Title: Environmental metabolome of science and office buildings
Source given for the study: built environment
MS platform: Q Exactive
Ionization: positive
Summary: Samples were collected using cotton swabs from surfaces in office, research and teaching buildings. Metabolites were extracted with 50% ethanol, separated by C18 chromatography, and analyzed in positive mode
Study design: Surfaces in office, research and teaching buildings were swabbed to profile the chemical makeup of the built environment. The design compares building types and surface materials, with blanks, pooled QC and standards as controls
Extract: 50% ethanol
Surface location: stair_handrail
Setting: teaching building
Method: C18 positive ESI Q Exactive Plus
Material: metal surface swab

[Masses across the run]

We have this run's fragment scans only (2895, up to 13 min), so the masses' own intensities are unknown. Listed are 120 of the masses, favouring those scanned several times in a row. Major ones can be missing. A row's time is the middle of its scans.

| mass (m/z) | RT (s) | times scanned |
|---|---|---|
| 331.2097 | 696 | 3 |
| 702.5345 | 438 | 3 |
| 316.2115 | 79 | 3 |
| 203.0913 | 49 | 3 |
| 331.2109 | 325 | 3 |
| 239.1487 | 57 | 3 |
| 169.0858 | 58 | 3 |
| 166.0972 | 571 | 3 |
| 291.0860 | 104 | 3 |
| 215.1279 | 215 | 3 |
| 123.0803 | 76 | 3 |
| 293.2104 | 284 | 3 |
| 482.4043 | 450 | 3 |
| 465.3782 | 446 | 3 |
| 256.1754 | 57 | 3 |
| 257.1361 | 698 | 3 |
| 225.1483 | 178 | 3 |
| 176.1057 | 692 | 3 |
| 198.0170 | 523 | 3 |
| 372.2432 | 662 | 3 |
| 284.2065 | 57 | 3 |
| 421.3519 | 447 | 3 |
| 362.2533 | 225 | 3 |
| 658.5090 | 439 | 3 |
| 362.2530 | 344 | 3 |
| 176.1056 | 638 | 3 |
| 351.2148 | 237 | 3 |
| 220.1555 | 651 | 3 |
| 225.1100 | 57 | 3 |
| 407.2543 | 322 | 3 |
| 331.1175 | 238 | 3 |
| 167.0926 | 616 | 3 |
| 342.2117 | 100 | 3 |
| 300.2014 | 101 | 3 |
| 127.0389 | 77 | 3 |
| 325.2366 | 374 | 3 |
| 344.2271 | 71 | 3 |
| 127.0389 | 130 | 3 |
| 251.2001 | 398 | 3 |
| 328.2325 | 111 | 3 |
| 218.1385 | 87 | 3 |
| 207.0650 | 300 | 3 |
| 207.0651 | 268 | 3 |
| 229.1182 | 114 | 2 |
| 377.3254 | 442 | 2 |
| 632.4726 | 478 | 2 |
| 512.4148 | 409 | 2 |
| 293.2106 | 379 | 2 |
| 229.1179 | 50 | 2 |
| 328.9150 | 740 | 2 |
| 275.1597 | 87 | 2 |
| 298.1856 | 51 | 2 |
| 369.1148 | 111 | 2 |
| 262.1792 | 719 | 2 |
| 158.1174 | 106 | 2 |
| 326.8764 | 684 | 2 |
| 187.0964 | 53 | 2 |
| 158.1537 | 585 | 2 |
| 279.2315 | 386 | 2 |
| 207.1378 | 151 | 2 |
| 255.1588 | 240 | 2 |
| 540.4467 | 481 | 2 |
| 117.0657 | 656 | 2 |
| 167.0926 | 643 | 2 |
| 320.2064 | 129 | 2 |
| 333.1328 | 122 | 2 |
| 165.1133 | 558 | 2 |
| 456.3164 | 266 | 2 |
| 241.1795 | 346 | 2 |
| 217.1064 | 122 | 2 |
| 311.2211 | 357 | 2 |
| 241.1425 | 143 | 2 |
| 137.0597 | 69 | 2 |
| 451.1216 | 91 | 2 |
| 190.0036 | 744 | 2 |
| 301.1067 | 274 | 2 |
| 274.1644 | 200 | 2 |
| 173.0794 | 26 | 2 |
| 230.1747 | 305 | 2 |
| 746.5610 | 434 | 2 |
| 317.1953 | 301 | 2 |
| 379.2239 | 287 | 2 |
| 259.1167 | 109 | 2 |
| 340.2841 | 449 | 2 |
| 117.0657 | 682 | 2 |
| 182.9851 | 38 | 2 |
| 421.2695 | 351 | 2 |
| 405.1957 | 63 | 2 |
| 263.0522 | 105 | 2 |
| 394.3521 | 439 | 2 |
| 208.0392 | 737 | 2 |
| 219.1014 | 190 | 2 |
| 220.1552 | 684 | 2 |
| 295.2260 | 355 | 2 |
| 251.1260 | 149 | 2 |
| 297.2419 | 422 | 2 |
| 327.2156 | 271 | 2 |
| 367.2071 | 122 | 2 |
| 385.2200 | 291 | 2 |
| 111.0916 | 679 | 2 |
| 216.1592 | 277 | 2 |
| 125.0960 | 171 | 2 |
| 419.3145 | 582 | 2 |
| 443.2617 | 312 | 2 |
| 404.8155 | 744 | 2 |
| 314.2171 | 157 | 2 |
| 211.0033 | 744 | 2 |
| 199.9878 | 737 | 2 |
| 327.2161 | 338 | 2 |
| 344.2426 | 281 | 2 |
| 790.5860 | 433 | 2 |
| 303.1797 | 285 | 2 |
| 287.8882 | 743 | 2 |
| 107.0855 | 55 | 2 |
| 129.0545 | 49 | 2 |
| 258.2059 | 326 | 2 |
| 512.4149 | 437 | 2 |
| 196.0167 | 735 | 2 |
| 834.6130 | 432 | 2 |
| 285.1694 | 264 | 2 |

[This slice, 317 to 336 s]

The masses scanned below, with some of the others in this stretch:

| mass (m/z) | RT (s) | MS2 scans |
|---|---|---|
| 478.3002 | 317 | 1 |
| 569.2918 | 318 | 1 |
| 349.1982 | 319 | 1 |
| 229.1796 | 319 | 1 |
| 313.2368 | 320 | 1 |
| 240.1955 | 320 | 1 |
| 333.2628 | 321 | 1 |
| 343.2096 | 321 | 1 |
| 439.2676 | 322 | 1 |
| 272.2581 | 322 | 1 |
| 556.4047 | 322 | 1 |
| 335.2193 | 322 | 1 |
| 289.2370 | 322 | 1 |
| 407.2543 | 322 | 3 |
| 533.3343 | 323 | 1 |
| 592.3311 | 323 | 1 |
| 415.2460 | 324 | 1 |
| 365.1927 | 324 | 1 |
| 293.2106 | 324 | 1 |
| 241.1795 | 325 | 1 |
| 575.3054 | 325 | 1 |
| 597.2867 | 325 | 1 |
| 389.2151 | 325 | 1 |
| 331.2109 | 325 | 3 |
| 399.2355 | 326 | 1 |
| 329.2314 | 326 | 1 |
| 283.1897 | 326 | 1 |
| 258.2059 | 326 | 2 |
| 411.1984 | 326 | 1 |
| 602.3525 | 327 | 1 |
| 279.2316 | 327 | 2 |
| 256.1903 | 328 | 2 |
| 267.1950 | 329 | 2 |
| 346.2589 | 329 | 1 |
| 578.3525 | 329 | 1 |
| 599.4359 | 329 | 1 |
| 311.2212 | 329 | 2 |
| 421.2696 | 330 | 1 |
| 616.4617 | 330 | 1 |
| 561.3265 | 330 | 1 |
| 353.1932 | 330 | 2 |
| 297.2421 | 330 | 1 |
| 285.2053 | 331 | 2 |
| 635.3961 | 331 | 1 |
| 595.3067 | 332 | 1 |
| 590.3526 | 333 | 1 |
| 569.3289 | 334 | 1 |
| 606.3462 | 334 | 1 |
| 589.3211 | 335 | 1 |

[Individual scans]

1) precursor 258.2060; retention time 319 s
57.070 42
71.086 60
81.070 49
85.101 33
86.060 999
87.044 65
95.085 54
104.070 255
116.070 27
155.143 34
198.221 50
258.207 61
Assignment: C14H28NO3+; most likely C14H27NO3 as [M+H]+. No structure assigned.
Assigned peaks: 57.070 C4H9+; 71.086 C5H11+ loss of C9H17NO3; 81.070 C6H9+ loss of C8H19NO3; 86.060 C4H8NO+ loss of C10H20O2; 87.044 C4H7O2+ loss of C10H21NO; 95.085 C7H11+ loss of C7H17NO3; 104.070 C4H10NO2+ loss of C10H18O; 258.207 C14H28NO3+ precursor
Candidates for C14H27NO3 [M+H]+, with the chance of each: GABA-C10:0, CCCCCCCCCC(=O)NCCCC(=O)O, p=20%; something else, p=80%

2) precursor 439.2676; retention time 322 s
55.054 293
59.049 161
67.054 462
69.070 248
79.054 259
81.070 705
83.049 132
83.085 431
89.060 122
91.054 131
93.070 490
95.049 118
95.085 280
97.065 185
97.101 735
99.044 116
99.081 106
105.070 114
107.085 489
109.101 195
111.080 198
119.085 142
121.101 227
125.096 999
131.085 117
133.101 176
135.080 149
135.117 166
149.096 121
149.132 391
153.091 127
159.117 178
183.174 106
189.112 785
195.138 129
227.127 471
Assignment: Tentative formulas, best first: C24H39O7+, score 0.54. If right, neutral C24H38O7, [M+H]+. Under C24H39O7+: assigned product ions: 227.127 C12H19O4+, 195.138 C12H19O2+, 189.112 C9H17O4+, 183.174 C12H23O+, 159.117 C12H15+, 153.091 C9H13O2+, 149.132 C11H17+, 149.096 C10H13O+, 135.117 C10H15+, 135.080 C9H11O+, 133.101 C10H13+, 131.085 C10H11+, 125.096 C8H13O+, 121.101 C9H13+, 119.085 C9H11+, 111.080 C7H11O+, 109.101 C8H13+, 107.085 C8H11+, 105.070 C8H9+, 99.081 C6H11O+, 99.044 C5H7O2+, 97.101 C7H13+, 97.065 C6H9O+, 95.085 C7H11+, 95.049 C6H7O+, 93.070 C7H9+, 91.054 C7H7+, 83.085 C6H11+, 83.049 C5H7O+, 81.070 C6H9+, 79.054 C6H7+, 69.070 C5H9+, 67.054 C5H7+, 59.049 C3H7O+, 55.054 C4H7+.

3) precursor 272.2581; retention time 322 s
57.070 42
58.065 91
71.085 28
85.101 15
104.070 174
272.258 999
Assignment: Likely 2-(Dodecyldimethylammonio)acetate, CCCCCCCCCCCC[N+](C)(C)CC(=O)[O-] or a close isomer (C16H33NO2, [M+H]+). Class: Carboxylic acids and derivatives.
Assigned peaks: 57.070 C4H9+; 58.065 C3H8N+; 71.085 C5H11+; 85.101 C6H13+ loss of C10H21NO2; 104.070 C4H10NO2+ loss of C12H24; 272.258 C16H34NO2+ precursor

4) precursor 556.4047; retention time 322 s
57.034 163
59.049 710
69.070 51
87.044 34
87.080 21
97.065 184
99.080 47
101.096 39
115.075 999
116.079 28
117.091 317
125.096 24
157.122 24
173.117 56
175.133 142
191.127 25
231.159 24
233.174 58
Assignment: C27H58NO10+; most likely C27H54O10 as [M+NH4]+. No structure assigned. Class: Organooxygen compounds.
Assigned peaks: 57.034 C3H5O+; 59.049 C3H7O+; 69.070 C5H9+; 97.065 C6H9O+; 99.080 C6H11O+; 115.075 C6H11O2+; 117.091 C6H13O2+; 173.117 C9H17O3+; 175.133 C9H19O3+; 233.174 C12H25O4+
Candidates for C27H54O10 [M+NH4]+, with the chance of each: CC(O)COC(C)COC(C)COC(C)COC(C)COC(C)COC(C)COC(C)COCC1CO1 (in silico), p=11%; CC(CO)OCC(C)OCC(C)OCC(C)OCC(C)OCC(C)OCC(C)OCC(C)OCC1CO1 (in silico), p=3%; something else, p=86%

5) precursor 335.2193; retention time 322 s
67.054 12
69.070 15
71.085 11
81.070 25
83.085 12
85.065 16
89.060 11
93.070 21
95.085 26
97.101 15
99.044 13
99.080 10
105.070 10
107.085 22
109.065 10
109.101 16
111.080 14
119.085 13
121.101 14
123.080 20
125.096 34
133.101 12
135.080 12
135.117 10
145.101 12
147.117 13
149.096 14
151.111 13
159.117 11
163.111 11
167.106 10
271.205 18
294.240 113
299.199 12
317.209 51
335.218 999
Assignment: Composition C18H32NaO4+; not identified further. This ion alone may not settle the call.
Assigned peaks: 67.054 C5H7+; 69.070 C5H9+; 71.085 C5H11+; 81.070 C6H9+; 83.085 C6H11+; 85.065 C5H9O+; 93.070 C7H9+; 95.085 C7H11+; 97.101 C7H13+; 99.044 C5H7O2+; 99.080 C6H11O+; 105.070 C8H9+; 107.085 C8H11+; 109.065 C7H9O+; 109.101 C8H13+; 111.080 C7H11O+; 119.085 C9H11+; 121.101 C9H13+; 123.080 C8H11O+; 125.096 C8H13O+; 133.101 C10H13+; 135.080 C9H11O+; 135.117 C10H15+; 145.101 C11H13+; 147.117 C11H15+; 149.096 C10H13O+; 151.111 C10H15O+ loss of C8H17NaO3; 159.117 C12H15+; 163.111 C11H15O+; 167.106 C10H15O2+ loss of C8H17NaO2; 317.209 C18H30NaO3+ loss of H2O; 335.218 C18H32NaO4+ precursor

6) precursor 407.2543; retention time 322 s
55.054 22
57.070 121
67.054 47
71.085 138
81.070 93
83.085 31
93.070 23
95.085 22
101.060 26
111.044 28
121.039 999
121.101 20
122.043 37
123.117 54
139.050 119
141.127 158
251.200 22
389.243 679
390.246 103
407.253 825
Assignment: C22H35N2O5+; most likely C22H34N2O5 as [M+H]+. No structure assigned.
Assigned peaks: 57.070 C4H9+; 67.054 C5H7+; 71.085 C5H11+; 81.070 C6H9+; 121.039 C6H5N2O+; 123.117 C9H15+; 139.050 C6H7N2O2+; 141.127 C9H17O+; 389.243 C22H33N2O4+ loss of H2O; 407.253 C22H35N2O5+ precursor
Candidates for C22H34N2O5 [M+H]+, with the chance of each: O=C(O)CCCCCCCCCCCCCCC(=O)Nc1ncccc1C(=O)O (in silico), p=18%; something else, p=82%

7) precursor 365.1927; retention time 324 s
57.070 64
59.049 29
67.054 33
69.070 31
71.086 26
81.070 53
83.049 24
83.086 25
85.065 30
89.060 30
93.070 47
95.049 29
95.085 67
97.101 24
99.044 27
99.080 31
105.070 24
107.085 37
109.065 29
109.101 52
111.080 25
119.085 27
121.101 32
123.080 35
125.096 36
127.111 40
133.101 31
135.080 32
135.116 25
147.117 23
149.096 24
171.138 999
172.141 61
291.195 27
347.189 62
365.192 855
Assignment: C18H30NaO6+; most likely C18H30O6 as [M+Na]+. No structure assigned.
Assigned peaks: 57.070 C4H9+; 81.070 C6H9+; 93.070 C7H9+; 95.085 C7H11+; 109.101 C8H13+; 171.138 C10H19O2+ loss of C8H11NaO4; 365.192 C18H30NaO6+ precursor

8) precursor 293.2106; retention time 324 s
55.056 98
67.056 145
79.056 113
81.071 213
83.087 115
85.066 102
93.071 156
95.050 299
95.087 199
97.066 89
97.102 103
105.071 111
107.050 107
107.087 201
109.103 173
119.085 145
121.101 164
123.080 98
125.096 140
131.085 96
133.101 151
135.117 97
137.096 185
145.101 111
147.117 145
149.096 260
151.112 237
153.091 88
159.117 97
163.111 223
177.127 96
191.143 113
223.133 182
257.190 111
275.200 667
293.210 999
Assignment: C18H29O3+; most likely C18H28O3 as [M+H]+. No structure assigned.
Assigned peaks: 119.085 C9H11+ loss of C9H18O3; 121.101 C9H13+ loss of C9H16O3; 123.080 C8H11O+ loss of C10H18O2; 125.096 C8H13O+ loss of C10H16O2; 131.085 C10H11+ loss of C8H18O3; 133.101 C10H13+ loss of C8H16O3; 135.117 C10H15+ loss of C8H14O3; 137.096 C9H13O+ loss of C9H16O2; 145.101 C11H13+ loss of C7H16O3; 147.117 C11H15+ loss of C7H14O3; 149.096 C10H13O+ loss of C8H16O2; 151.112 C10H15O+ loss of C8H14O2; 153.091 C9H13O2+ loss of C9H16O; 159.117 C12H15+ loss of C6H14O3; 163.111 C11H15O+ loss of C7H14O2; 177.127 C12H17O+ loss of C6H12O2; 191.143 C13H19O+ loss of C5H10O2; 223.133 C13H19O3+ loss of C5H10; 257.190 C18H25O+ loss of 2 H2O; 275.200 C18H27O2+ loss of H2O; 293.210 C18H29O3+ precursor

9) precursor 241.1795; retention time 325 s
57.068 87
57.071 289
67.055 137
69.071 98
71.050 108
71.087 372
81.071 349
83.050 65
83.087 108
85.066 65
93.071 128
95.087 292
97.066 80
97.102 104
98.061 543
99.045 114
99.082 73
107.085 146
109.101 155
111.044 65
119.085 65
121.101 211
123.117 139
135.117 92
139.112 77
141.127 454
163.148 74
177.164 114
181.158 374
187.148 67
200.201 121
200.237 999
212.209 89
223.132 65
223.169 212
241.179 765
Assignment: Composition C14H25O3+; not identified further. This scan alone may not settle the call.

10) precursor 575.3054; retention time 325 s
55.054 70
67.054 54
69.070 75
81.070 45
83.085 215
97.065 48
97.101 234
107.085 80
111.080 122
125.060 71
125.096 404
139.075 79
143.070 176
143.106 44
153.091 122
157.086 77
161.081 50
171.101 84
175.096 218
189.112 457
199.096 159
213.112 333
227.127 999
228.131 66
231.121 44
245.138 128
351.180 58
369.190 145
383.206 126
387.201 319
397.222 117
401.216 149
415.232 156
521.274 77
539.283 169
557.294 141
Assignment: Ion formula probably C28H47O12+.
Assigned peaks: 55.054 C4H7+; 67.054 C5H7+; 69.070 C5H9+; 81.070 C6H9+; 83.085 C6H11+; 97.065 C6H9O+; 97.101 C7H13+; 107.085 C8H11+; 111.080 C7H11O+; 125.060 C7H9O2+; 125.096 C8H13O+; 139.075 C8H11O2+; 143.070 C7H11O3+; 143.106 C8H15O2+; 153.091 C9H13O2+; 157.086 C8H13O3+; 161.081 C7H13O4+; 171.101 C9H15O3+; 175.096 C8H15O4+; 189.112 C9H17O4+; 199.096 C10H15O4+; 213.112 C11H17O4+; 227.127 C12H19O4+; 231.121 C11H19O5+; 245.138 C12H21O5+; 351.180 C19H27O6+; 369.190 C19H29O7+; 383.206 C20H31O7+ loss of C8H16O5; 387.201 C19H31O8+ loss of C9H16O4; 397.222 C21H33O7+ loss of C7H14O5; 401.216 C20H33O8+ loss of C8H14O4; 415.232 C21H35O8+ loss of C7H12O4; 521.274 C28H41O9+ loss of 3 H2O; 539.283 C28H43O10+ loss of 2 H2O; 557.294 C28H45O11+ loss of H2O

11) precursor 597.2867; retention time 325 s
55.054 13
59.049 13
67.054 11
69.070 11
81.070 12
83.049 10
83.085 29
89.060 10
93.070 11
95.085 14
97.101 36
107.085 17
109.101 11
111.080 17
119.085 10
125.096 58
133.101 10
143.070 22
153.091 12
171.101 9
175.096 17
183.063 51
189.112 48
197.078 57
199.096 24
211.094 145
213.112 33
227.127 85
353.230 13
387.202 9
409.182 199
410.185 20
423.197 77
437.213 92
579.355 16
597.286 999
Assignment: Ion formula probably C28H46NaO12+.
Assigned peaks: 55.054 C4H7+; 59.049 C3H7O+; 67.054 C5H7+; 69.070 C5H9+; 81.070 C6H9+; 83.049 C5H7O+; 83.085 C6H11+; 89.060 C4H9O2+; 93.070 C7H9+; 95.085 C7H11+; 97.101 C7H13+; 107.085 C8H11+; 109.101 C8H13+; 111.080 C7H11O+; 119.085 C9H11+; 125.096 C8H13O+; 133.101 C10H13+; 143.070 C7H11O3+; 153.091 C9H13O2+; 171.101 C9H15O3+; 175.096 C8H15O4+; 183.063 C7H12NaO4+; 189.112 C9H17O4+; 197.078 C8H14NaO4+; 199.096 C10H15O4+; 211.094 C9H16NaO4+; 213.112 C11H17O4+; 227.127 C12H19O4+; 353.230 C18H34NaO5+; 387.202 C19H31O8+; 409.182 C19H30NaO8+ loss of C9H16O4; 423.197 C20H32NaO8+ loss of C8H14O4; 437.213 C21H34NaO8+ loss of C7H12O4; 597.286 C28H46NaO12+ precursor

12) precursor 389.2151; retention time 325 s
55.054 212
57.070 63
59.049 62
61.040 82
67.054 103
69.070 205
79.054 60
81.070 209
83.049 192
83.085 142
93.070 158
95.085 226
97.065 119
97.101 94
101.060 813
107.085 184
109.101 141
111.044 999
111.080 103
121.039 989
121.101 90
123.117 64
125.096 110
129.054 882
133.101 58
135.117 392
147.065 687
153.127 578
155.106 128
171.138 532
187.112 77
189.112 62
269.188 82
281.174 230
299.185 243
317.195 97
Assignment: Ion formula probably C19H33O8+. This ion alone may not settle the call.
Assigned peaks: 55.054 C4H7+; 57.070 C4H9+; 59.049 C3H7O+; 67.054 C5H7+; 69.070 C5H9+; 79.054 C6H7+; 81.070 C6H9+; 83.049 C5H7O+; 83.085 C6H11+; 93.070 C7H9+; 95.085 C7H11+; 97.065 C6H9O+; 97.101 C7H13+; 101.060 C5H9O2+; 107.085 C8H11+; 109.101 C8H13+; 111.044 C6H7O2+; 111.080 C7H11O+; 121.101 C9H13+; 123.117 C9H15+; 125.096 C8H13O+; 129.054 C6H9O3+; 133.101 C10H13+; 135.117 C10H15+; 147.065 C6H11O4+; 153.127 C10H17O+; 155.106 C9H15O2+; 171.138 C10H19O2+; 187.112 C13H15O+; 189.112 C9H17O4+; 281.174 C16H25O4+ loss of C3H8O4; 299.185 C16H27O5+ loss of C3H6O3; 317.195 C16H29O6+ loss of C3H4O2

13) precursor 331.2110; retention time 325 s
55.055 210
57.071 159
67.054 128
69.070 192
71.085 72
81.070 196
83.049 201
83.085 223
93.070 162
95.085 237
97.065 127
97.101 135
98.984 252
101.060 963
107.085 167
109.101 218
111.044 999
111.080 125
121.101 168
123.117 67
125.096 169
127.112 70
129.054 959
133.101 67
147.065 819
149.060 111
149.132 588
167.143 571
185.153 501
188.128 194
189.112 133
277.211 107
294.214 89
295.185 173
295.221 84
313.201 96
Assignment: C17H31O6+; most likely C17H30O6 as [M+H]+. No structure assigned.
Assigned peaks: 55.055 C4H7+; 57.071 C4H9+; 67.054 C5H7+; 69.070 C5H9+; 71.085 C5H11+; 81.070 C6H9+; 83.049 C5H7O+; 83.085 C6H11+; 93.070 C7H9+; 95.085 C7H11+; 97.065 C6H9O+; 97.101 C7H13+; 101.060 C5H9O2+; 107.085 C8H11+; 109.101 C8H13+; 111.044 C6H7O2+; 111.080 C7H11O+; 121.101 C9H13+; 123.117 C9H15+; 125.096 C8H13O+; 127.112 C8H15O+; 129.054 C6H9O3+; 133.101 C10H13+; 147.065 C6H11O4+ loss of C11H20O2; 149.060 C9H9O2+; 149.132 C11H17+ loss of C6H14O6; 167.143 C11H19O+ loss of C6H12O5; 185.153 C11H21O2+ loss of C6H10O4; 189.112 C9H17O4+ loss of C8H14O2; 313.201 C17H29O5+ loss of H2O
Candidates for C17H30O6 [M+H]+, with the chance of each: O=C(O)CCCCCCCCCCOC(=O)CCCCC(=O)O (in silico), p=8%; CCCCCCCCC(CC(=O)O)OC(=O)CCCCC(=O)O (in silico), p=3%; something else, p=89%

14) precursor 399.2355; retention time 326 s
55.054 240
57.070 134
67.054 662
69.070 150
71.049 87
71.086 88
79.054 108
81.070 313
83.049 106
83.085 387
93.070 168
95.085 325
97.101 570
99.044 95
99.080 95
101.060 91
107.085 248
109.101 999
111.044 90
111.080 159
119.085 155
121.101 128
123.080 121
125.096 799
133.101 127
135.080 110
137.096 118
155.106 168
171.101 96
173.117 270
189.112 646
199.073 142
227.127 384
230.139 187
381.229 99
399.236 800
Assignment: Ion formula probably C21H35O7+. This scan alone may not settle the call.
Assigned peaks: 55.054 C4H7+; 57.070 C4H9+; 67.054 C5H7+; 69.070 C5H9+; 71.049 C4H7O+; 71.086 C5H11+; 79.054 C6H7+; 81.070 C6H9+; 83.049 C5H7O+; 83.085 C6H11+; 93.070 C7H9+; 95.085 C7H11+; 97.101 C7H13+; 99.044 C5H7O2+; 99.080 C6H11O+; 101.060 C5H9O2+; 107.085 C8H11+; 109.101 C8H13+; 111.044 C6H7O2+; 111.080 C7H11O+; 119.085 C9H11+; 121.101 C9H13+; 123.080 C8H11O+; 125.096 C8H13O+; 133.101 C10H13+; 135.080 C9H11O+; 137.096 C9H13O+; 155.106 C9H15O2+; 171.101 C9H15O3+; 173.117 C9H17O3+; 189.112 C9H17O4+; 227.127 C12H19O4+ loss of C9H16O3; 399.236 C21H35O7+ precursor

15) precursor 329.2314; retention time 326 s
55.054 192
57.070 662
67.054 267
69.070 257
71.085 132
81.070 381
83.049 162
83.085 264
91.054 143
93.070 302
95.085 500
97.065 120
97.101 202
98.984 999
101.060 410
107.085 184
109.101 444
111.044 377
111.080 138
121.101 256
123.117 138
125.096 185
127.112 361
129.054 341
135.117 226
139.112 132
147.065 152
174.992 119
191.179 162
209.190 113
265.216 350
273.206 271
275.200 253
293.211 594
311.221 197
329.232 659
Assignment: Composition C18H33O5+; not identified further. This ion alone may not settle the call.
Assigned peaks: 55.054 C4H7+; 57.070 C4H9+; 67.054 C5H7+; 69.070 C5H9+; 71.085 C5H11+; 81.070 C6H9+; 83.049 C5H7O+; 83.085 C6H11+; 91.054 C7H7+; 93.070 C7H9+; 95.085 C7H11+; 97.065 C6H9O+; 97.101 C7H13+; 101.060 C5H9O2+; 107.085 C8H11+; 109.101 C8H13+; 111.044 C6H7O2+; 111.080 C7H11O+; 121.101 C9H13+; 123.117 C9H15+; 125.096 C8H13O+; 127.112 C8H15O+; 129.054 C6H9O3+; 135.117 C10H15+ loss of C8H18O5; 139.112 C9H15O+ loss of C9H18O4; 147.065 C6H11O4+ loss of C12H22O; 191.179 C14H23+ loss of C4H10O5; 209.190 C14H25O+ loss of C4H8O4; 265.216 C17H29O2+ loss of CH2O2 + H2O; 273.206 C15H29O4+ loss of C3H4O; 275.200 C18H27O2+ loss of 3 H2O; 293.211 C18H29O3+ loss of 2 H2O; 311.221 C18H31O4+ loss of H2O; 329.232 C18H33O5+ precursor

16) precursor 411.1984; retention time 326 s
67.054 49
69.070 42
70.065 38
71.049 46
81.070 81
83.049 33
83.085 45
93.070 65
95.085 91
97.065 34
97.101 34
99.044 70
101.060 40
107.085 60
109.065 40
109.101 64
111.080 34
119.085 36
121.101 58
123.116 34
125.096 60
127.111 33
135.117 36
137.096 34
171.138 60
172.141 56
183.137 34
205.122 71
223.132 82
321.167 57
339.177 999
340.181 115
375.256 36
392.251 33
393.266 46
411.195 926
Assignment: Low-mass fragments fit 171.138 C10H19O2+, 125.096 C8H13O+, 121.101 C9H13+, 109.101 C8H13+, 107.085 C8H11+, 99.044 C5H7O2+, 95.085 C7H11+, 93.070 C7H9+, 81.070 C6H9+. Tentative formulas, best first: C25H31O3S+, score 0.26; C19H32NaO8+, score 0.21.

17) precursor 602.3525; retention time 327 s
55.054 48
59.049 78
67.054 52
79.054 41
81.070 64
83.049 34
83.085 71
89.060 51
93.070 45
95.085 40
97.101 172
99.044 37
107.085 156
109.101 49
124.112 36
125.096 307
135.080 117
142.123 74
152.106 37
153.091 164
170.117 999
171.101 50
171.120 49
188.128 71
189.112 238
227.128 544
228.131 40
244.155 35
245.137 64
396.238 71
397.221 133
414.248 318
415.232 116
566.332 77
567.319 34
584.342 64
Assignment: Ion formula probably C30H52NO11+.
Assigned peaks: 55.054 C4H7+; 59.049 C3H7O+; 67.054 C5H7+; 79.054 C6H7+; 81.070 C6H9+; 83.085 C6H11+; 89.060 C4H9O2+; 93.070 C7H9+; 95.085 C7H11+; 97.101 C7H13+; 107.085 C8H11+; 109.101 C8H13+; 125.096 C8H13O+; 135.080 C9H11O+; 142.123 C8H16NO+; 153.091 C9H13O2+; 170.117 C9H16NO2+; 171.101 C9H15O3+; 188.128 C9H18NO3+; 189.112 C9H17O4+; 227.128 C12H19O4+; 245.137 C12H21O5+; 396.238 C21H34NO6+; 397.221 C21H33O7+; 414.248 C21H36NO7+ loss of C9H16O4; 415.232 C21H35O8+ loss of C9H17NO3; 566.332 C30H48NO9+ loss of 2 H2O; 584.342 C30H50NO10+ loss of H2O

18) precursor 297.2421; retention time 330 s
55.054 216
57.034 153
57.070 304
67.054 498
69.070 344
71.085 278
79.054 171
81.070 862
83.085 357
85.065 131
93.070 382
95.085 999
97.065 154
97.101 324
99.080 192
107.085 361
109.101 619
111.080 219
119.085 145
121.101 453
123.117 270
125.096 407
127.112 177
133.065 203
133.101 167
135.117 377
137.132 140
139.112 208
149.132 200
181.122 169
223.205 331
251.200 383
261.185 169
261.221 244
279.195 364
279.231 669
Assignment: A weak lead: FA 18:1;O2, C18H34O4, [M+H-H2O]+.
Assigned peaks: 55.054 C4H7+; 57.034 C3H5O+; 57.070 C4H9+; 67.054 C5H7+; 69.070 C5H9+; 71.085 C5H11+; 79.054 C6H7+; 81.070 C6H9+; 83.085 C6H11+; 85.065 C5H9O+; 93.070 C7H9+; 95.085 C7H11+; 97.065 C6H9O+; 97.101 C7H13+; 99.080 C6H11O+ loss of C12H22O2; 107.085 C8H11+ loss of C10H22O3; 109.101 C8H13+ loss of C10H20O3; 111.080 C7H11O+ loss of C11H22O2; 119.085 C9H11+; 121.101 C9H13+ loss of C9H20O3; 123.117 C9H15+ loss of C9H18O3; 125.096 C8H13O+ loss of C10H20O2; 127.112 C8H15O+ loss of C10H18O2; 133.065 C9H9O+; 133.101 C10H13+; 135.117 C10H15+ loss of C8H18O3; 137.132 C10H17+ loss of C8H16O3; 139.112 C9H15O+ loss of C9H18O2; 149.132 C11H17+ loss of C7H16O3; 181.122 C11H17O2+ loss of C7H16O; 223.205 C15H27O+ loss of C3H6O2; 251.200 C16H27O2+ loss of C2H6O; 261.221 C18H29O+ loss of 2 H2O; 279.231 C18H31O2+ loss of H2O

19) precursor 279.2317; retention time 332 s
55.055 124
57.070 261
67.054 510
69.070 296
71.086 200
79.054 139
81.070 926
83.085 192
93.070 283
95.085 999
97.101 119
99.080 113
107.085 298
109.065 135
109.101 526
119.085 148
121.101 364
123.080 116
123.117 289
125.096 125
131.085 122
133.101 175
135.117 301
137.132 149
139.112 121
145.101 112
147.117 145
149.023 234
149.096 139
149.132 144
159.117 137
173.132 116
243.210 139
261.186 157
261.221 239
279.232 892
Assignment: Comes out with scan 18, and the two masses fit one molecule, C18H34O4, as [M+H-H2O]+ there and [M+H-2H2O]+ here. The ion is then C18H31O2+.
Assigned peaks: 55.055 C4H7+; 57.070 C4H9+; 67.054 C5H7+; 69.070 C5H9+; 71.086 C5H11+; 79.054 C6H7+; 81.070 C6H9+ loss of C12H22O2; 83.085 C6H11+ loss of C12H20O2; 93.070 C7H9+ loss of C11H22O2; 95.085 C7H11+ loss of C11H20O2; 97.101 C7H13+ loss of C11H18O2; 99.080 C6H11O+ loss of C12H20O; 107.085 C8H11+ loss of C10H20O2; 109.065 C7H9O+ loss of C11H22O; 109.101 C8H13+ loss of C10H18O2; 119.085 C9H11+ loss of C9H20O2; 121.101 C9H13+ loss of C9H18O2; 123.080 C8H11O+ loss of C10H20O; 123.117 C9H15+ loss of C9H16O2; 125.096 C8H13O+ loss of C10H18O; 131.085 C10H11+; 133.101 C10H13+ loss of C8H18O2; 135.117 C10H15+ loss of C8H16O2; 137.132 C10H17+ loss of C8H14O2; 139.112 C9H15O+ loss of C9H16O; 145.101 C11H13+; 147.117 C11H15+ loss of C7H16O2; 149.096 C10H13O+ loss of C8H18O; 149.132 C11H17+ loss of C7H14O2; 243.210 C18H27+ loss of 2 H2O; 261.221 C18H29O+ loss of H2O; 279.232 C18H31O2+ precursor

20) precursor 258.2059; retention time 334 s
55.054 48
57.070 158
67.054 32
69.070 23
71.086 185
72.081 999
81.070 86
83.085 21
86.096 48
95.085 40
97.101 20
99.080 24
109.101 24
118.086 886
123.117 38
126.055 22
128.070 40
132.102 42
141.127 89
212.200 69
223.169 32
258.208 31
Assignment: [M+H]+ of C14H27NO3; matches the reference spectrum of O=C(O)C(CCC)NC(=O)CCCCCCCC.
Assigned peaks: 55.054 C4H7+; 57.070 C4H9+ (*CCCC); 67.054 C5H7+ loss of C9H21NO3; 69.070 C5H9+ loss of C9H19NO3; 71.086 C5H11+ (*CCCCC); 72.081 C4H10N+ loss of C10H18O3; 81.070 C6H9+ loss of C8H19NO3; 83.085 C6H11+ loss of C8H17NO3; 86.096 C5H12N+ loss of C9H16O3; 95.085 C7H11+ loss of C7H17NO3; 97.101 C7H13+ loss of C7H15NO3; 99.080 C6H11O+ loss of C8H17NO2; 109.101 C8H13+ loss of C6H15NO3; 118.086 C5H12NO2+ (*NC(CCC)C(=O)O); 123.117 C9H15+ loss of C5H13NO3; 128.070 C6H10NO2+ loss of C8H18O; 132.102 C6H14NO2+ loss of C8H14O; 141.127 C9H17O+ (*C(=O)CCCCCCCC); 212.200 C13H26NO+ loss of CH2O2; 223.169 C14H23O2+ loss of H2O + NH3; 258.208 C14H28NO3+ precursor

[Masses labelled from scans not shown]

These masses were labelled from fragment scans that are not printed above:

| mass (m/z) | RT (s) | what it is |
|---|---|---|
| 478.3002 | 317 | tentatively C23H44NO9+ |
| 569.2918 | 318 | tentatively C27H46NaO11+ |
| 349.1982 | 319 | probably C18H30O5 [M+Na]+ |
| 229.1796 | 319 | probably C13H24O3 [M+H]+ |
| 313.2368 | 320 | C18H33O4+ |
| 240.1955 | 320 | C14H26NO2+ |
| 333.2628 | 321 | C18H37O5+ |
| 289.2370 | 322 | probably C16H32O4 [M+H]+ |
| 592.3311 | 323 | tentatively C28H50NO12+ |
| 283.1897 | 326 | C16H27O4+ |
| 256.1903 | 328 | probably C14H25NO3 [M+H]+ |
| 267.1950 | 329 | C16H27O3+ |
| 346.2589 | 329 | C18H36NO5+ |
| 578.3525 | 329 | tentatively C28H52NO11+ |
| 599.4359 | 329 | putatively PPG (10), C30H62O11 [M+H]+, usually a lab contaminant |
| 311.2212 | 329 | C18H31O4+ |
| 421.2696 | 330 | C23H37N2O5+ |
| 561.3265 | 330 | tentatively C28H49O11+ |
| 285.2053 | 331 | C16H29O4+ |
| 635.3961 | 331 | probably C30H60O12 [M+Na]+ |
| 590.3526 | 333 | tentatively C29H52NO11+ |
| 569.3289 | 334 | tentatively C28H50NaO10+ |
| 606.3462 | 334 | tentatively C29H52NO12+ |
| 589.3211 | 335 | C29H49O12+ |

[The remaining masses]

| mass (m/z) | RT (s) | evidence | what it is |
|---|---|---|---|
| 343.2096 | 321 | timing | probably [M+H]+ of the molecule that gives 365.1927 (C18H30O6) |
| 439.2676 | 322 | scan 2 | no label |
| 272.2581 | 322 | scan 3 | likely 2-(Dodecyldimethylammonio)acetate or an isomer, C16H33NO2 [M+H]+, usually a lab contaminant |
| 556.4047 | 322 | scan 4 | probably C27H54O10 [M+NH4]+ |
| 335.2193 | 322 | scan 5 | probably C18H32NaO4+ |
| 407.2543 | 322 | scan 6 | probably C22H34N2O5 [M+H]+ |
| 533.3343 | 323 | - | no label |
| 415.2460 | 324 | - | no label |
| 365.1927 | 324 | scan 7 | probably C18H30O6 [M+Na]+ |
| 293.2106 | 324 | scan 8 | probably C18H28O3 [M+H]+ |
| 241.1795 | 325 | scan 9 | probably C14H25O3+ |
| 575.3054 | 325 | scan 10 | tentatively C28H47O12+ |
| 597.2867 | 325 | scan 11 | tentatively C28H46NaO12+ |
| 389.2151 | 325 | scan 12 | tentatively C19H33O8+ |
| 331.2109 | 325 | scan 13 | probably C17H30O6 [M+H]+ |
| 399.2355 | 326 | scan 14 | tentatively C21H35O7+ |
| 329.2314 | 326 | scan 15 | probably C18H33O5+ |
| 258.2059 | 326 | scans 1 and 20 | putatively CCCCCCCCC(=O)NC(CCC)C(=O)O, C14H27NO3 [M+H]+ |
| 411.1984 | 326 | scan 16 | no label |
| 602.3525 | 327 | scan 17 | tentatively C30H52NO11+ |
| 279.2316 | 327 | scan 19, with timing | probably [M+H-2H2O]+ of the molecule that gives 297.2421 (tentatively FA 18:1;O2) |
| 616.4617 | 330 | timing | probably [M+NH4]+ of the molecule that gives 599.4359 (putatively PPG (10)), usually a lab contaminant |
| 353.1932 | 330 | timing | probably [M+Na]+ of the molecule that gives 331.2109 (C17H30O6) |
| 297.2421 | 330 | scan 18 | tentatively FA 18:1;O2, C18H34O4 [M+H-H2O]+ |
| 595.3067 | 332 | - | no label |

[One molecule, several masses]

- At 324 s, 2 masses probably come from one molecule, C18H30O6: 365.1927 [M+Na]+ and 343.2096 [M+H]+.
- At 325 s, 2 masses probably come from one molecule, C17H30O6: 331.2109 [M+H]+ and 353.1932 [M+Na]+.
- At 329 s, 2 masses probably come from one molecule, putatively PPG (10) (C30H62O11), usually a lab contaminant: 599.4359 [M+H]+ and 616.4617 [M+NH4]+.
- At 330 s, 2 masses probably come from one molecule, tentatively FA 18:1;O2 (C18H34O4): 297.2421 [M+H-H2O]+ and 279.2316 [M+H-2H2O]+.